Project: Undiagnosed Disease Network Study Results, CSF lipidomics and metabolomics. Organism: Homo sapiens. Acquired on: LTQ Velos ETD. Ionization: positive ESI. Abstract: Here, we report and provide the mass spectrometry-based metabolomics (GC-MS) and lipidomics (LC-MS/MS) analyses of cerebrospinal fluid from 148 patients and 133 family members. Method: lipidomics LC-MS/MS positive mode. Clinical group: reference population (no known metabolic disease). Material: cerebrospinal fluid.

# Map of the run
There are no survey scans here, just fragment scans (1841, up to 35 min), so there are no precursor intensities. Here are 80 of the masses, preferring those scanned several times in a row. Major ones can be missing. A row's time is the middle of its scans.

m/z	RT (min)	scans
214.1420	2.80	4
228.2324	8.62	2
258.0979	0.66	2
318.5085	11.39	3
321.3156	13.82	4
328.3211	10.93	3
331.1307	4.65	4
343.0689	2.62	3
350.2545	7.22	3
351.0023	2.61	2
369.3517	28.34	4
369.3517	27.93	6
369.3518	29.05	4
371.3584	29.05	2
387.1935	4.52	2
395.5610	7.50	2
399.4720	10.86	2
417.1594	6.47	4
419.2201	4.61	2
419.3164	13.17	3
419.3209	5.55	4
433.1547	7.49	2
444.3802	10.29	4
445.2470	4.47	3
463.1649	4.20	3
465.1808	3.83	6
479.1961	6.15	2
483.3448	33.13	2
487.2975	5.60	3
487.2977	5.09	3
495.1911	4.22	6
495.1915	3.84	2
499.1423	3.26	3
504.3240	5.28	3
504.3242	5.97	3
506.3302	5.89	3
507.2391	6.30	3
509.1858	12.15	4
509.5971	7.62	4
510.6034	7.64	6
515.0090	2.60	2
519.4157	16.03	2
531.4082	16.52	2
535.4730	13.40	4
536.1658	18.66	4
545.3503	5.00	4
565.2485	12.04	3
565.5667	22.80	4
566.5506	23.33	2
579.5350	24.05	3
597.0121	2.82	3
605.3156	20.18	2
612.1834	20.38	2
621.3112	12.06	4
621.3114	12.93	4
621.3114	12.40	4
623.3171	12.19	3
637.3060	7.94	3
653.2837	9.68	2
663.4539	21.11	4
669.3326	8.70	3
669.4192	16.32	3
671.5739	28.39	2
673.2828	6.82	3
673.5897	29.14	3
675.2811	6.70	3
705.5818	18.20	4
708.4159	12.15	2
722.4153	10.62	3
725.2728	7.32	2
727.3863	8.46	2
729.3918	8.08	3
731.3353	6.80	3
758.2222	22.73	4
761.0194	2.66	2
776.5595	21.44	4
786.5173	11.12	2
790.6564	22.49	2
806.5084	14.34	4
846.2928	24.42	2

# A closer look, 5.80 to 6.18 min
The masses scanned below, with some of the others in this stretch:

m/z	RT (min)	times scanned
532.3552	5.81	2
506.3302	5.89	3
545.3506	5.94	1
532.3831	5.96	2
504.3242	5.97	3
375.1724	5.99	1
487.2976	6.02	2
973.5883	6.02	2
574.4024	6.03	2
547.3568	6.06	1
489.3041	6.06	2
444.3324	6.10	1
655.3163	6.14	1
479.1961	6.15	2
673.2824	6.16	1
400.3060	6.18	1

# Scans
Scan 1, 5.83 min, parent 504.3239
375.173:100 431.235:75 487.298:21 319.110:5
Ion formula probably C29H47NO4P+. Confidence 0.59.
Annotated peaks:
487.298 = C29H44O4P+ (NH3 lost)
431.235 = C25H36O4P+ (C4H11N lost)
375.173 = C21H28O4P+
319.110 = C17H20O4P+
Chance of each structure for C29H43O4P [M+NH4]+:
CC(C)(C)c1cc2c(c(C(C)(C)C)c1)OP(=O)(O)Oc1c(cc(C(C)(C)C)cc1C(C)(C)C)C2 (0.47)
not listed (0.53)

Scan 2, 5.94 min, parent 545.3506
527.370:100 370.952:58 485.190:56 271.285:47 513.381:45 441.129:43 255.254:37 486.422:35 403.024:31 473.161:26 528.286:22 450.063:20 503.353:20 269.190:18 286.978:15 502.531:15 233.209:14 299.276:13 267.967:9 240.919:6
Ion formula probably C31H50N2O4P+. This ion alone may not settle the call. Some main peaks are unassigned, so the spectrum may be mixed.

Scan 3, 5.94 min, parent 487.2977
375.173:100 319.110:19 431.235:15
Tentatively CC(C)(C)c1cc2c(c(C(C)(C)C)c1)OP(=O)(O)Oc1c(cc(C(C)(C)C)cc1C(C)(C)C)C2 (C29H43O4P, [M+H]+). Confidence 0.54. Class: Organic phosphoric acids and derivatives.
Annotated peaks:
431.235 = C25H36O4P+ (C4H8 lost)
375.173 = C21H28O4P+
319.110 = C17H20O4P+
Chance of each structure for C29H43O4P [M+H]+:
CC(C)(C)c1cc2c(c(C(C)(C)C)c1)OP(=O)(O)Oc1c(cc(C(C)(C)C)cc1C(C)(C)C)C2 (0.54)
CC(C)(C)c1ccc2c(C(C)(C)C)c1Cc1c(C(C)(C)C)ccc(c1C(C)(C)C)OP(=O)(O)O2 (0.04)
COP1(=O)Oc2c(cc(C(C)(C)C)cc2C(C)(C)C)-c2cc(C(C)(C)C)cc(C(C)(C)C)c2O1 (0.04)
CC(C)(C)c1cc2c(c(C(C)(C)C)c1)Cc1c(cc(C(C)(C)C)cc1C(C)(C)C)OP(=O)(O)O2 (0.04)
not listed (0.34)

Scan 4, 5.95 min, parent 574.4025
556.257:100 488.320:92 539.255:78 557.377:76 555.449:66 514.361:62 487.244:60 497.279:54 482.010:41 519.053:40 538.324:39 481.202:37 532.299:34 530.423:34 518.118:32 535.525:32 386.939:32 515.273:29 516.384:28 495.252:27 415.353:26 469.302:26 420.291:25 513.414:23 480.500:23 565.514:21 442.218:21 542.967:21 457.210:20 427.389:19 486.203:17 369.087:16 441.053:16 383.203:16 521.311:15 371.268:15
Mass differences fit NH3 to 557.377.

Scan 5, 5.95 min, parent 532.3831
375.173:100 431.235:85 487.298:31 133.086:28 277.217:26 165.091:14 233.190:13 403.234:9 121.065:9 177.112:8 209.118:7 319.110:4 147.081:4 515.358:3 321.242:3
The ion is C28H54NO8+. This scan alone may not settle the call.

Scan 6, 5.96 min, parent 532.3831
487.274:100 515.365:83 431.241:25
The ion is C28H54NO8+. This scan alone may not settle the call. Some main peaks are unassigned, so the spectrum may be mixed.

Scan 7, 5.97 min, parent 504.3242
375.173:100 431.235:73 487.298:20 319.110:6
Comes out with scan 3, and the two masses fit one molecule, C29H43O4P, as [M+H]+ there and [M+NH4]+ here. The ion is then C29H47NO4P+.
Annotated peaks:
487.298 = C29H44O4P+ (NH3 lost)
431.235 = C25H36O4P+ (C4H11N lost)
375.173 = C21H28O4P+
319.110 = C17H20O4P+
Chance of each structure for C29H43O4P [M+NH4]+:
CC(C)(C)c1cc2c(c(C(C)(C)C)c1)OP(=O)(O)Oc1c(cc(C(C)(C)C)cc1C(C)(C)C)C2 (0.47)
not listed (0.53)

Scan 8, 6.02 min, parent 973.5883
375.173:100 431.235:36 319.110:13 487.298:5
Elutes with scan 3, and together they fit one molecule, C29H43O4P, as [M+H]+ there and [2M+H]+ here. The ion is then C58H87O8P2+.

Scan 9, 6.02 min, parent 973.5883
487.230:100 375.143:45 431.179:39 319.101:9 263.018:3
Comes out with scan 3, and the two masses fit one molecule, C29H43O4P, as [M+H]+ there and [2M+H]+ here. That would make the ion C58H87O8P2+.

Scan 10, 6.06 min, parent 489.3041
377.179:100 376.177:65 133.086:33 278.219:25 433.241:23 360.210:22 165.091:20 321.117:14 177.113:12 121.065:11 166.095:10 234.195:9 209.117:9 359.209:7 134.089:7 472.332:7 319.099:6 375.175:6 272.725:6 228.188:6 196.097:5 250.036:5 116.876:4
Ion formula probably C29H44O4P+. What was isolated is the M+2 isotope of that ion.

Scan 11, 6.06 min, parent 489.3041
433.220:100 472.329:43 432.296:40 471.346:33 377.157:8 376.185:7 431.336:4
Ion formula probably C29H44O4P+. What was isolated is the M+2 isotope of that ion.

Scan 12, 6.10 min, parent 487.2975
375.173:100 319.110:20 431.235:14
Tentatively CC(C)(C)c1cc2c(c(C(C)(C)C)c1)OP(=O)(O)Oc1c(cc(C(C)(C)C)cc1C(C)(C)C)C2 (C29H43O4P, [M+H]+). Confidence 0.54. Class: Organic phosphoric acids and derivatives.
Annotated peaks:
431.235 = C25H36O4P+ (C4H8 lost)
375.173 = C21H28O4P+
319.110 = C17H20O4P+
Chance of each structure for C29H43O4P [M+H]+:
CC(C)(C)c1cc2c(c(C(C)(C)C)c1)OP(=O)(O)Oc1c(cc(C(C)(C)C)cc1C(C)(C)C)C2 (0.54)
CC(C)(C)c1ccc2c(C(C)(C)C)c1Cc1c(C(C)(C)C)ccc(c1C(C)(C)C)OP(=O)(O)O2 (0.04)
COP1(=O)Oc2c(cc(C(C)(C)C)cc2C(C)(C)C)-c2cc(C(C)(C)C)cc(C(C)(C)C)c2O1 (0.04)
CC(C)(C)c1cc2c(c(C(C)(C)C)c1)Cc1c(cc(C(C)(C)C)cc1C(C)(C)C)OP(=O)(O)O2 (0.04)
not listed (0.34)

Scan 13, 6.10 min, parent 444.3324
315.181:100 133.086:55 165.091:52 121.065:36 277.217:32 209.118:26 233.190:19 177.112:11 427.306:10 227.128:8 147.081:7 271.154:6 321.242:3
[M+NH4]+ of C24H42O6, probably CC(C)(C)CC(C)(C)c1ccc(OCCOCCOCCOCCOCCO)cc1. Confidence 0.71.
Annotated peaks:
427.306 = C24H43O6+ (NH3 lost)
315.181 = C16H27O6+ from *c1ccc(OCCOCCOCCOCCOCCO)cc1
271.154 = C14H23O5+
233.190 = C16H25O+ from *CCOc1ccc(C(C)(C)CC(C)(C)C)cc1
227.128 = C12H19O4+
209.118 = C12H17O3+
165.091 = C10H13O2+
147.081 = C10H11O+
121.065 = C8H9O+
Chance of each structure for C24H42O6 [M+NH4]+:
CC(C)(C)CC(C)(C)c1ccc(OCCOCCOCCOCCOCCO)cc1 (0.71)
CCCCCC(C)(C)c1ccc(OCCOCCOCCOCCOCCO)cc1 (0.04)
not listed (0.25)

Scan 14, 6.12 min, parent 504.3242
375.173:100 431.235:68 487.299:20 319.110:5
Comes out with scan 3, and together they fit one molecule, C29H43O4P, as [M+H]+ there and [M+NH4]+ here. The ion is then C29H47NO4P+.
Annotated peaks:
487.299 = C29H44O4P+ (NH3 lost)
431.235 = C25H36O4P+ (C4H11N lost)
375.173 = C21H28O4P+
319.110 = C17H20O4P+
Chance of each structure for C29H43O4P [M+NH4]+:
CC(C)(C)c1cc2c(c(C(C)(C)C)c1)OP(=O)(O)Oc1c(cc(C(C)(C)C)cc1C(C)(C)C)C2 (0.47)
not listed (0.53)

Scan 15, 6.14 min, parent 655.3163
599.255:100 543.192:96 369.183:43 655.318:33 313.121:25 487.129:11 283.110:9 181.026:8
Mass differences fit C4H8 to 599.255. Formula candidates: C40H44N2NaO5+ 0.21.

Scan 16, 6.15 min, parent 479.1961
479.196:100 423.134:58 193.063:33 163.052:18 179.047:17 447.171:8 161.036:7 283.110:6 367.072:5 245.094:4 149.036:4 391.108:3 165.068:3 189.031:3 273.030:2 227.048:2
Ion formula probably C21H37O8P2+. Confidence 0.58.
Annotated peaks:
479.196 = C21H37O8P2+ precursor
447.171 = C20H33O7P2+ (CH4O lost)
423.134 = C17H29O8P2+ (C4H8 lost)
391.108 = C16H25O7P2+ (C5H12O lost)
367.072 = C13H21O8P2+
283.110 = C14H20O4P+
273.030 = C7H15O7P2+
193.063 = C7H14O4P+
189.031 = C7H10O4P+
179.047 = C6H12O4P+
165.068 = C6H14O3P+
163.052 = C6H12O3P+
161.036 = C6H10O3P+
149.036 = C5H10O3P+

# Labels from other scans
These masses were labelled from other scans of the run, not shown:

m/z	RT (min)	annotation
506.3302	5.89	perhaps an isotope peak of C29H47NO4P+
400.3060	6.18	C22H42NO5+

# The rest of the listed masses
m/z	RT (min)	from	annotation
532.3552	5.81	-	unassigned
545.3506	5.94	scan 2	tentatively C31H50N2O4P+ (the spectrum may be mixed)
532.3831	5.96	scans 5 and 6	probably C28H54NO8+
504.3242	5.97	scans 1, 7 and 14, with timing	probably [M+NH4]+ of the molecule that gives 487.2976 (C29H43O4P), usually a lab contaminant
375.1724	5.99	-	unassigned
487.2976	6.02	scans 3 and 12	tentatively CC(C)(C)c1cc2c(c(C(C)(C)C)c1)OP(=O)(O)Oc1c(cc(C(C)(C)C)cc1C(C)(C)C)C2, C29H43O4P [M+H]+, usually a lab contaminant
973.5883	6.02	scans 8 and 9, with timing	probably [2M+H]+ of the molecule that gives 487.2976 (C29H43O4P), usually a lab contaminant
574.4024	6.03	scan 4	unassigned
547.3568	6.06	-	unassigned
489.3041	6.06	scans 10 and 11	perhaps an isotope peak of C29H44O4P+
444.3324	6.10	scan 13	likely CC(C)(C)CC(C)(C)c1ccc(OCCOCCOCCOCCOCCO)cc1, C24H42O6 [M+NH4]+, usually a lab contaminant
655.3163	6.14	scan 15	unassigned
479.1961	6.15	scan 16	tentatively C21H37O8P2+
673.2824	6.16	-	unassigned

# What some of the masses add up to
- At 6.02 min, 3 masses probably come from one molecule, tentatively CC(C)(C)c1cc2c(c(C(C)(C)C)c1)OP(=O)(O)Oc1c(cc(C(C)(C)C)cc1C(C)(C)C)C2 (C29H43O4P), usually a lab contaminant: 487.2976 [M+H]+, 504.3242 [M+NH4]+ and 973.5883 [2M+H]+.